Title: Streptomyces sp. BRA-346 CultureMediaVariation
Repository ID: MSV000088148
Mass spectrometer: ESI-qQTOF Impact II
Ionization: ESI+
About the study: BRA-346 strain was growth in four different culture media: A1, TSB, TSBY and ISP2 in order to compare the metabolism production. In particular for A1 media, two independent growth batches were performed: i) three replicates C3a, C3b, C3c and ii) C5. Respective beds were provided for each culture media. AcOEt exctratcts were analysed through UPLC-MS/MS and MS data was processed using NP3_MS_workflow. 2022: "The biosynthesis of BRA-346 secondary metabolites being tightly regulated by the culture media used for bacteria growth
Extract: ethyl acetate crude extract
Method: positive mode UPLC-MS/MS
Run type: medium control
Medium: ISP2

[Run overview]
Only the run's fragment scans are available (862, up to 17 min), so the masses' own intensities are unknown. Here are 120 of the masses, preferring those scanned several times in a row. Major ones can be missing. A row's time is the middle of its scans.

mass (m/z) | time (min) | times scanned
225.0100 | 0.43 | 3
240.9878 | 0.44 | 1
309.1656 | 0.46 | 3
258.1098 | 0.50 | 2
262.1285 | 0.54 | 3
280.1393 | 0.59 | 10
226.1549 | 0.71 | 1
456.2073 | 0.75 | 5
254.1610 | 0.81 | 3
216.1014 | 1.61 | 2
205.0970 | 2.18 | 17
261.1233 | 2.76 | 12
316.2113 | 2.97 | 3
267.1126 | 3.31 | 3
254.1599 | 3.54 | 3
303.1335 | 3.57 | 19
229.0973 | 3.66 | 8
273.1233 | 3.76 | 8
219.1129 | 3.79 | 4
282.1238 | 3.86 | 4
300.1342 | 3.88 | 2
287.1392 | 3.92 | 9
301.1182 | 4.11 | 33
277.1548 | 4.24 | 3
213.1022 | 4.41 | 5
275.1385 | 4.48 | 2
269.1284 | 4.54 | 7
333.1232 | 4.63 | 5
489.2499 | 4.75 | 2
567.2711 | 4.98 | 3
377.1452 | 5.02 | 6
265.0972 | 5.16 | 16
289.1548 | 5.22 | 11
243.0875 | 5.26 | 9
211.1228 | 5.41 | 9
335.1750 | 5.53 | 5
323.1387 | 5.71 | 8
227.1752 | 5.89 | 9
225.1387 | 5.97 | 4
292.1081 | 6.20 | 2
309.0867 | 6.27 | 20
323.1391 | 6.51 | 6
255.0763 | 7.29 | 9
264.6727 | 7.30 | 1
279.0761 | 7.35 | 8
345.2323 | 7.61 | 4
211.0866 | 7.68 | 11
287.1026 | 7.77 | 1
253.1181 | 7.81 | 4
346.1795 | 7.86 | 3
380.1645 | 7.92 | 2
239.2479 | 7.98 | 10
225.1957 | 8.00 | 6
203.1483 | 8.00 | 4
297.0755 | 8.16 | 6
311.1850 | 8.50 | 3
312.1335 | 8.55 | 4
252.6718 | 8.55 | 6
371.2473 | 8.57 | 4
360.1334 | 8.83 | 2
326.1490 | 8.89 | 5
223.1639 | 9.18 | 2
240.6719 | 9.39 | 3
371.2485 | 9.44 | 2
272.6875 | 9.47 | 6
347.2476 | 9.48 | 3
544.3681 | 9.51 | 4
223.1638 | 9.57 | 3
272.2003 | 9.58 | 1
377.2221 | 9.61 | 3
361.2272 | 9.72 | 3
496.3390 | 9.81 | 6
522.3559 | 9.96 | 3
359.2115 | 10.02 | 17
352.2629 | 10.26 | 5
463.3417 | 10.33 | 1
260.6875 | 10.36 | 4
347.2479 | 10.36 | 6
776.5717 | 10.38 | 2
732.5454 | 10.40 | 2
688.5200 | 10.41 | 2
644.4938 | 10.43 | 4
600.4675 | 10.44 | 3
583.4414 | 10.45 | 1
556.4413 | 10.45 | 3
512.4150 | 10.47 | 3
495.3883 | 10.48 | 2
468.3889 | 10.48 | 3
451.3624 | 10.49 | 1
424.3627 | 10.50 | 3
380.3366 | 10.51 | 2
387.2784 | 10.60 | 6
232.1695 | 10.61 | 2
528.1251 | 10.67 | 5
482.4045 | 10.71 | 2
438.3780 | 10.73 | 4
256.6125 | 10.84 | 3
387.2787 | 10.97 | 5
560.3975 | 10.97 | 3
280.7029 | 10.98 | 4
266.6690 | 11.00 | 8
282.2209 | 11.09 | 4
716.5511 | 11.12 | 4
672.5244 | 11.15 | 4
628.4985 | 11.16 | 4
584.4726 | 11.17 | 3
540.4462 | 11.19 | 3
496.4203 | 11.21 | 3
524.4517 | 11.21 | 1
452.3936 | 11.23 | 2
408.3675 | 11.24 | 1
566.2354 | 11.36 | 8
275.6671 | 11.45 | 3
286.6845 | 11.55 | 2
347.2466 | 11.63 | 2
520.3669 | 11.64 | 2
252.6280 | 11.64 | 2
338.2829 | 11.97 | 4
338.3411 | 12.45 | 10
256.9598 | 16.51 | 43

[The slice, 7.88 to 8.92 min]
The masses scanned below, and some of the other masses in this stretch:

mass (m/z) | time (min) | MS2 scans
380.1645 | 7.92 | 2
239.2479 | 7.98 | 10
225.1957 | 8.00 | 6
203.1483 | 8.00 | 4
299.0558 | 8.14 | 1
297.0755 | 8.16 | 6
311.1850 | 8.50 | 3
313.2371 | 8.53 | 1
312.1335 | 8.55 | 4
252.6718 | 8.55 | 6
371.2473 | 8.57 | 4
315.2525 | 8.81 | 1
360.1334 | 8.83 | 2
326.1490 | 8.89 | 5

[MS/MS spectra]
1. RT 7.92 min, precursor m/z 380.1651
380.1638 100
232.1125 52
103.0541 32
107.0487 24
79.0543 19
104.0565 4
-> Ion C26H22NO2+, likely [M]+ of C26H22NO2; structure open. Estimated probability 0.73.
Chance of each structure for C26H22NO2 [M]+: O=C(O)C(Cc1ccccc1)[n+]1cc(-c2ccccc2)cc(-c2ccccc2)c1 (in silico), p=7%; O=C(O)C(Cc1ccccc1)[n+]1c(-c2ccccc2)cccc1-c1ccccc1 (in silico), p=5%; other, p=88%
Fragment ions: 79.0543: C6H7+; 103.0541: C8H7+; 107.0487: C7H7O+; 232.1125: C17H14N+; 380.1638: C26H22NO2+ precursor

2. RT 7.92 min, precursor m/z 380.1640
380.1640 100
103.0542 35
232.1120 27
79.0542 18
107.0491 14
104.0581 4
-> Ion C26H22NO2+, likely [M]+ of C26H22NO2; structure open. Estimated probability 0.72.
Chance of each structure for C26H22NO2 [M]+: O=C(O)C(Cc1ccccc1)[n+]1cc(-c2ccccc2)cc(-c2ccccc2)c1 (in silico), p=7%; O=C(O)C(Cc1ccccc1)[n+]1c(-c2ccccc2)cccc1-c1ccccc1 (in silico), p=5%; other, p=88%
Fragment ions: 79.0542: C6H7+; 103.0542: C8H7+; 107.0491: C7H7O+; 232.1120: C17H14N+; 380.1640: C26H22NO2+ precursor

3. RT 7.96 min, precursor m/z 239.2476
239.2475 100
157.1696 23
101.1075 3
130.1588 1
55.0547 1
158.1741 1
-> Ion C15H31N2+, likely [M+H]+ of C15H30N2; structure open. Estimated probability 0.87. Likely class: Organonitrogen compounds.
Chance of each structure for C15H30N2 [M+H]+: CCCCN(C=NC1CCCCC1)CCCC (in silico), p=18%; other, p=82%
Fragment ions: 101.1075: C5H13N2+; 130.1588: C8H20N+; 157.1696: C9H21N2+ loss of C6H10; 239.2475: C15H31N2+ precursor

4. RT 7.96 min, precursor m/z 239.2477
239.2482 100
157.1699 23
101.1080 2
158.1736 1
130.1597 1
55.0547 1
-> Ion C15H31N2+, likely [M+H]+ of C15H30N2; structure open. Estimated probability 0.87. Likely class: Organonitrogen compounds.
Chance of each structure for C15H30N2 [M+H]+: CCCCN(C=NC1CCCCC1)CCCC (in silico), p=18%; other, p=82%
Fragment ions: 101.1080: C5H13N2+; 157.1699: C9H21N2+ loss of C6H10; 239.2482: C15H31N2+ precursor

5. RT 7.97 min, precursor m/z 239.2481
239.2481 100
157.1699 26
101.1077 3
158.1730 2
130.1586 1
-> Ion C15H31N2+, likely [M+H]+ of C15H30N2; structure open. Estimated probability 0.87. Likely class: Organonitrogen compounds.
Chance of each structure for C15H30N2 [M+H]+: CCCCN(C=NC1CCCCC1)CCCC (in silico), p=18%; other, p=82%
Fragment ions: 101.1077: C5H13N2+; 157.1699: C9H21N2+ loss of C6H10; 239.2481: C15H31N2+ precursor

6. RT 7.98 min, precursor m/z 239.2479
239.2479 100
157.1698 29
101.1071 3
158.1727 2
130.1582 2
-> Ion C15H31N2+, likely [M+H]+ of C15H30N2; structure open. Estimated probability 0.87. Likely class: Organonitrogen compounds.
Chance of each structure for C15H30N2 [M+H]+: CCCCN(C=NC1CCCCC1)CCCC (in silico), p=18%; other, p=82%
Fragment ions: 101.1071: C5H13N2+; 130.1582: C8H20N+; 157.1698: C9H21N2+ loss of C6H10; 239.2479: C15H31N2+ precursor

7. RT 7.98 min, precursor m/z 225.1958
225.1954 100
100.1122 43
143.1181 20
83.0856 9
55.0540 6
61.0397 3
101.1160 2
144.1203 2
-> C13H24N2O, seen as [M+H]+; assigned to Dicyclohexylurea, O=C(NC1CCCCC1)NC1CCCCC1. Estimated probability 0.98. Likely class: Organic carbonic acids and derivatives.
Chance of each structure for C13H24N2O [M+H]+: Dicyclohexylurea, O=C(NC1CCCCC1)NC1CCCCC1, p=98%; other, p=2%
Fragment ions: 55.0540: C4H7+; 83.0856: C6H11+; 100.1122: C6H14N+; 143.1181: C7H15N2O+ loss of C6H10; 225.1954: C13H25N2O+ precursor

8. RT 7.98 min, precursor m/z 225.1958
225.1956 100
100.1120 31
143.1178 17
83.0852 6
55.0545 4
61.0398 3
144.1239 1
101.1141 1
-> C13H24N2O, seen as [M+H]+; assigned to Dicyclohexylurea, O=C(NC1CCCCC1)NC1CCCCC1. Estimated probability 0.98. Likely class: Organic carbonic acids and derivatives.
Chance of each structure for C13H24N2O [M+H]+: Dicyclohexylurea, O=C(NC1CCCCC1)NC1CCCCC1, p=98%; other, p=2%
Fragment ions: 55.0545: C4H7+; 83.0852: C6H11+; 100.1120: C6H14N+; 143.1178: C7H15N2O+ loss of C6H10; 225.1956: C13H25N2O+ precursor

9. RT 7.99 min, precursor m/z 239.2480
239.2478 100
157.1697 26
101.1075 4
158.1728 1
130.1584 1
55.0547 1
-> Ion C15H31N2+, likely [M+H]+ of C15H30N2; structure open. Estimated probability 0.87. Likely class: Organonitrogen compounds.
Chance of each structure for C15H30N2 [M+H]+: CCCCN(C=NC1CCCCC1)CCCC (in silico), p=18%; other, p=82%
Fragment ions: 101.1075: C5H13N2+; 130.1584: C8H20N+; 157.1697: C9H21N2+ loss of C6H10; 239.2478: C15H31N2+ precursor

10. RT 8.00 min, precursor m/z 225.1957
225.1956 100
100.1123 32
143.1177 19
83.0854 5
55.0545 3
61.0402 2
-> C13H24N2O, seen as [M+H]+; assigned to Dicyclohexylurea, O=C(NC1CCCCC1)NC1CCCCC1. Estimated probability 0.98.
Chance of each structure for C13H24N2O [M+H]+: Dicyclohexylurea, O=C(NC1CCCCC1)NC1CCCCC1, p=98%; other, p=2%
Fragment ions: 55.0545: C4H7+; 83.0854: C6H11+; 100.1123: C6H14N+; 143.1177: C7H15N2O+ loss of C6H10; 225.1956: C13H25N2O+ precursor

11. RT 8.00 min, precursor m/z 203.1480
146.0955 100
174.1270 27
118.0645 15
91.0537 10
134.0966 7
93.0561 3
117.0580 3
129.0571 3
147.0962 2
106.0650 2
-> No formula scored well. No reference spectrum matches.

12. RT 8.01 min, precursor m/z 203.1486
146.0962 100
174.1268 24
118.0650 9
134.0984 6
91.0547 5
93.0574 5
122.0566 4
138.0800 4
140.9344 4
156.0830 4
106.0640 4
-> No formula scored well. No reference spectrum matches.

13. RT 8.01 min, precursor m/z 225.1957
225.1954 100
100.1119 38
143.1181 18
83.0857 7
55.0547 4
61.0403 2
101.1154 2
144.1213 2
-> C13H24N2O, seen as [M+H]+; assigned to Dicyclohexylurea, O=C(NC1CCCCC1)NC1CCCCC1. Estimated probability 0.98. Likely class: Organic carbonic acids and derivatives.
Chance of each structure for C13H24N2O [M+H]+: Dicyclohexylurea, O=C(NC1CCCCC1)NC1CCCCC1, p=98%; other, p=2%
Fragment ions: 55.0547: C4H7+; 83.0857: C6H11+; 100.1119: C6H14N+; 143.1181: C7H15N2O+ loss of C6H10; 225.1954: C13H25N2O+ precursor

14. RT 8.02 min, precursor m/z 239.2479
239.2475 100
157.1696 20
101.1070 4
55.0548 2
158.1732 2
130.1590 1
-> Ion C15H31N2+, likely [M+H]+ of C15H30N2; structure open. Estimated probability 0.87. Likely class: Organonitrogen compounds.
Chance of each structure for C15H30N2 [M+H]+: CCCCN(C=NC1CCCCC1)CCCC (in silico), p=18%; other, p=82%
Fragment ions: 55.0548: C4H7+; 101.1070: C5H13N2+; 130.1590: C8H20N+; 157.1696: C9H21N2+ loss of C6H10; 239.2475: C15H31N2+ precursor

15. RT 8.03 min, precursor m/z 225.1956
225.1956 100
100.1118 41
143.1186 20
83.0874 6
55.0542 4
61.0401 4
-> C13H24N2O, seen as [M+H]+; assigned to Dicyclohexylurea, O=C(NC1CCCCC1)NC1CCCCC1. Estimated probability 0.99. Likely class: Organic carbonic acids and derivatives.
Chance of each structure for C13H24N2O [M+H]+: Dicyclohexylurea, O=C(NC1CCCCC1)NC1CCCCC1, p=99%; other, p=1%
Fragment ions: 55.0542: C4H7+; 100.1118: C6H14N+; 143.1186: C7H15N2O+ loss of C6H10; 225.1956: C13H25N2O+ precursor

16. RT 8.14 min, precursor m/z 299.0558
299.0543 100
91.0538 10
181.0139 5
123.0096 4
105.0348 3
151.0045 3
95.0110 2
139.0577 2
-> Low-mass fragments fit 91.0538 C7H7+. Often a marker: 91.0538 (benzyl or tropylium); isomers are possible. No formula scored well. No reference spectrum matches.

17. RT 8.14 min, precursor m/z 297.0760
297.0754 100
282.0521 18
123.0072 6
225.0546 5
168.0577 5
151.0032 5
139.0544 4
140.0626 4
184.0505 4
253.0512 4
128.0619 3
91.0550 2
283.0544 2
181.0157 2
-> Ion C17H13O5+, likely [M+H]+ of C17H12O5; structure open. Estimated probability 0.97.
Fragment ions: 91.0550: C7H7+; 128.0619: C10H8+•; 139.0544: C11H7+; 140.0626: C11H8+•; 168.0577: C12H8O+•; 225.0546: C14H9O3+ loss of C3H4O2; 282.0521: C16H10O5+•; 297.0754: C17H13O5+ precursor

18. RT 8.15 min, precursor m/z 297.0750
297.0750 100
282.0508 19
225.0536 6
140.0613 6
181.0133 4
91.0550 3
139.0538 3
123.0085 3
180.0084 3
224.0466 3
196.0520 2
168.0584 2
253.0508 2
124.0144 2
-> Ion C17H13O5+, likely [M+H]+ of C17H12O5; structure open. Estimated probability 0.98. Likely class: Flavonoids.
Fragment ions: 91.0550: C7H7+; 139.0538: C11H7+; 140.0613: C11H8+•; 181.0133: C8H5O5+; 196.0520: C13H8O2+•; 224.0466: C14H8O3+•; 225.0536: C14H9O3+ loss of C3H4O2; 253.0508: C15H9O4+ loss of C2H4O; 297.0750: C17H13O5+ precursor

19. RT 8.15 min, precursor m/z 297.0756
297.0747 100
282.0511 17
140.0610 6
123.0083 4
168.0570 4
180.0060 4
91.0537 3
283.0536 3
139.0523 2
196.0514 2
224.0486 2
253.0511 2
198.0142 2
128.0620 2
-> Ion C17H13O5+, likely [M+H]+ of C17H12O5; structure open. Estimated probability 1.00. Likely class: Flavonoids.
Fragment ions: 91.0537: C7H7+; 128.0620: C10H8+•; 168.0570: C12H8O+•; 196.0514: C13H8O2+•; 282.0511: C16H10O5+•; 297.0747: C17H13O5+ precursor

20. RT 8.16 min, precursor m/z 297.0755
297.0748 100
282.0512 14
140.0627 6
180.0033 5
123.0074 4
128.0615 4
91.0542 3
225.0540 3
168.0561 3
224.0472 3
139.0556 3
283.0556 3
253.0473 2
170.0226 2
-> Ion C17H13O5+, likely [M+H]+ of C17H12O5; structure open. Estimated probability 0.98.
Fragment ions: 91.0542: C7H7+; 128.0615: C10H8+•; 140.0627: C11H8+•; 168.0561: C12H8O+•; 224.0472: C14H8O3+•; 225.0540: C14H9O3+ loss of C3H4O2; 282.0512: C16H10O5+•; 297.0748: C17H13O5+ precursor

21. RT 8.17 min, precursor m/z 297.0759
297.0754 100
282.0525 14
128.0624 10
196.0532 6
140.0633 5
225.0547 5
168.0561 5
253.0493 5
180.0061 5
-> Composition C17H13O5+; not identified further. Estimated probability 0.94.
Chance of each structure for C17H12O5 [M+H]+: 5-Methoxy-6,7-methylenedioxyflavone, COc1c2c(cc3oc(-c4ccccc4)cc(=O)c13)OCO2, p=11%; 5-Methoxy-7,8-methylenedioxyflavone, COc1cc2c(c3oc(-c4ccccc4)cc(=O)c13)OCO2, p=5%; COc1c2c(cc3occ(-c4ccccc4)c(=O)c13)OCO2, p=5%; other, p=79%
Fragment ions: 128.0624: C10H8+•; 168.0561: C12H8O+•; 225.0547: C14H9O3+ loss of C3H4O2; 253.0493: C15H9O4+ loss of C2H4O; 282.0525: C16H10O5+•; 297.0754: C17H13O5+ precursor

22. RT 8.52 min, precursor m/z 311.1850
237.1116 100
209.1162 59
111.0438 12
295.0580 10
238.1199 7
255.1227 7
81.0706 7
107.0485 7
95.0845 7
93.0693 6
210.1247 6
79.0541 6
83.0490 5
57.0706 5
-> Ion C17H27O5+, likely [M+H]+ of C17H26O5; structure open. Estimated probability 0.84.
Fragment ions: 57.0706: C4H9+; 79.0541: C6H7+; 81.0706: C6H9+; 83.0490: C5H7O+; 93.0693: C7H9+; 107.0485: C7H7O+; 111.0438: C6H7O2+; 237.1116: C13H17O4+ loss of C4H10O; 255.1227: C13H19O5+ loss of C4H8

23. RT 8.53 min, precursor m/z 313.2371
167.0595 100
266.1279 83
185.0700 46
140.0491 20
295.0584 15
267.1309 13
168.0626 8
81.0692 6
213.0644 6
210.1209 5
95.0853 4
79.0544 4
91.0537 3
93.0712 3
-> Best ion formula, uncertain: C18H33O4+. This spectrum alone may not be enough to confirm it. Some main peaks are unassigned, so the spectrum may be mixed.

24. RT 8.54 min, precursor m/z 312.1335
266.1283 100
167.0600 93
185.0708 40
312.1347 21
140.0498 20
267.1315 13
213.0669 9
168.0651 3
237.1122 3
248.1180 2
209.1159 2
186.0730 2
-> Ion C17H18N3O3+, likely [M+H]+ of C17H17N3O3; structure open. Estimated probability 0.93.
Chance of each structure for C17H17N3O3 [M+H]+: CC(C)C(NC(=O)c1cc2c(cn1)[nH]c1ccccc12)C(=O)O, p=31%; CC(C)C(NC(=O)c1nccc2c1[nH]c1ccccc12)C(=O)O (in silico), p=9%; other, p=60%
Fragment ions: 140.0498: C10H6N+; 167.0600: C11H7N2+; 185.0708: C11H9N2O+; 213.0669: C12H9N2O2+ loss of C5H9NO; 266.1283: C16H16N3O+ loss of CH2O2; 312.1347: C17H18N3O3+ precursor

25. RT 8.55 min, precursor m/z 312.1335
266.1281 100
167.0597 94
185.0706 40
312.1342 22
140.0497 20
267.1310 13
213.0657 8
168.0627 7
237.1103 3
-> Ion C17H18N3O3+, likely [M+H]+ of C17H17N3O3; structure open. Estimated probability 0.93.
Chance of each structure for C17H17N3O3 [M+H]+: CC(C)C(NC(=O)c1cc2c(cn1)[nH]c1ccccc12)C(=O)O, p=31%; CC(C)C(NC(=O)c1nccc2c1[nH]c1ccccc12)C(=O)O (in silico), p=9%; other, p=60%
Fragment ions: 140.0497: C10H6N+; 167.0597: C11H7N2+; 185.0706: C11H9N2O+; 213.0657: C12H9N2O2+ loss of C5H9NO; 266.1281: C16H16N3O+ loss of CH2O2; 312.1342: C17H18N3O3+ precursor

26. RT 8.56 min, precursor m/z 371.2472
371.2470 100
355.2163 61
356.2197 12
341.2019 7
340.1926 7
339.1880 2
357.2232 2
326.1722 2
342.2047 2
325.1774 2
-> Composition C26H31N2+; not identified further. Estimated probability 0.99.
Fragment ions: 341.2019: C24H25N2+ loss of C2H6; 355.2163: C25H27N2+ loss of CH4; 371.2470: C26H31N2+ precursor

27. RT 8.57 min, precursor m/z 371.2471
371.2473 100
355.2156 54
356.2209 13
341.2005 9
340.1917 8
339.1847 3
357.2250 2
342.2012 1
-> Composition C26H31N2+; not identified further. A better scan would help confirm this. Estimated probability 0.93.
Fragment ions: 341.2005: C24H25N2+ loss of C2H6; 355.2156: C25H27N2+ loss of CH4; 371.2473: C26H31N2+ precursor

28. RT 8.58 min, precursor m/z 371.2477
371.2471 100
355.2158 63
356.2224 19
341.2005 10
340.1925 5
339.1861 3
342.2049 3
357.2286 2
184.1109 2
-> Composition C26H31N2+; not identified further. Estimated probability 0.99.
Fragment ions: 341.2005: C24H25N2+ loss of C2H6; 355.2158: C25H27N2+ loss of CH4; 371.2471: C26H31N2+ precursor

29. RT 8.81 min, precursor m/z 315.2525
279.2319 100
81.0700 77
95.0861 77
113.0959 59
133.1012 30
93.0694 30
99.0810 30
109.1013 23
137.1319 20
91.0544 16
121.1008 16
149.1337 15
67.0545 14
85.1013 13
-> Ion C18H35O4+, likely [M+H]+ of C18H34O4; structure open. Estimated probability 0.92. Likely class: Fatty Acyls.
Fragment ions: 67.0545: C5H7+; 81.0700: C6H9+; 85.1013: C6H13+; 91.0544: C7H7+; 93.0694: C7H9+; 95.0861: C7H11+; 99.0810: C6H11O+; 109.1013: C8H13+; 113.0959: C7H13O+; 121.1008: C9H13+; 133.1012: C10H13+; 137.1319: C10H17+; 279.2319: C18H31O2+ loss of 2 H2O

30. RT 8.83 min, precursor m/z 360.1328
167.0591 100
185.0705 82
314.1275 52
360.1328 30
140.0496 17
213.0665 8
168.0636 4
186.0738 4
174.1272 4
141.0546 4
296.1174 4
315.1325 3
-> Composition C21H18N3O3+; not identified further. Estimated probability 1.00. Likely class: Carboxylic acids and derivatives.
Fragment ions: 140.0496: C10H6N+; 185.0705: C11H9N2O+; 213.0665: C12H9N2O2+; 314.1275: C20H16N3O+ loss of CH2O2; 360.1328: C21H18N3O3+ precursor

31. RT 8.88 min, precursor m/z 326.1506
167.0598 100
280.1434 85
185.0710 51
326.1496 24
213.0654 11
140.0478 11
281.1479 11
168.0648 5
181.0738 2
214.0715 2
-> Ion C18H20N3O3+, likely [M+H]+ of C18H19N3O3; structure open. Estimated probability 1.00.
Chance of each structure for C18H19N3O3 [M+H]+: CCC(C)C(NC(=O)c1cc2c(cn1)[nH]c1ccccc12)C(=O)O, p=12%; CCC(C)C(NC(=O)c1nccc2c1[nH]c1ccccc12)C(=O)O (in silico), p=9%; CC(C)CC(NC(=O)c1cc2c(cn1)[nH]c1ccccc12)C(=O)O, p=5%; other, p=74%
Fragment ions: 140.0478: C7H8O3+•; 167.0598: C11H7N2+; 185.0710: C11H9N2O+; 213.0654: C12H9N2O2+; 280.1434: C17H18N3O+ loss of CH2O2; 326.1496: C18H20N3O3+ precursor

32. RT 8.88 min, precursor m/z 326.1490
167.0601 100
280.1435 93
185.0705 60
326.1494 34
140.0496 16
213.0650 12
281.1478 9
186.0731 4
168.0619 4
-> Ion C18H20N3O3+, likely [M+H]+ of C18H19N3O3; structure open. Estimated probability 1.00.
Chance of each structure for C18H19N3O3 [M+H]+: CCC(C)C(NC(=O)c1cc2c(cn1)[nH]c1ccccc12)C(=O)O, p=12%; CCC(C)C(NC(=O)c1nccc2c1[nH]c1ccccc12)C(=O)O (in silico), p=9%; CC(C)CC(NC(=O)c1cc2c(cn1)[nH]c1ccccc12)C(=O)O, p=5%; other, p=74%
Fragment ions: 140.0496: C10H6N+; 167.0601: C11H7N2+; 185.0705: C11H9N2O+; 213.0650: C12H9N2O2+; 280.1435: C17H18N3O+ loss of CH2O2; 326.1494: C18H20N3O3+ precursor

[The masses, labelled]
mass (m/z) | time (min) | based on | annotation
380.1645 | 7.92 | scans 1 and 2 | probably C26H22NO2 [M]+
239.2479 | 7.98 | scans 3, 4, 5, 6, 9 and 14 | probably C15H30N2 [M+H]+
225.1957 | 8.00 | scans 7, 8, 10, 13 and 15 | Dicyclohexylurea, C13H24N2O [M+H]+, usually a lab contaminant
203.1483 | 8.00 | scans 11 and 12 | unassigned
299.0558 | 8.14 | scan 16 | unassigned
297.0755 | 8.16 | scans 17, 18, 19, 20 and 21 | probably C17H12O5 [M+H]+
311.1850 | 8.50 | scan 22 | probably C17H26O5 [M+H]+
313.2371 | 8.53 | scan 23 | tentatively C18H33O4+ (the spectrum may be mixed)
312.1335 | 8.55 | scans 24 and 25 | probably C17H17N3O3 [M+H]+
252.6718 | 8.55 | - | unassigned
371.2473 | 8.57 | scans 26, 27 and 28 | C26H31N2+
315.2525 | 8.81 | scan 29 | probably C18H34O4 [M+H]+
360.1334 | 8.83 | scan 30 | C21H18N3O3+
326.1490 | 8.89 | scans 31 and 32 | probably C18H19N3O3 [M+H]+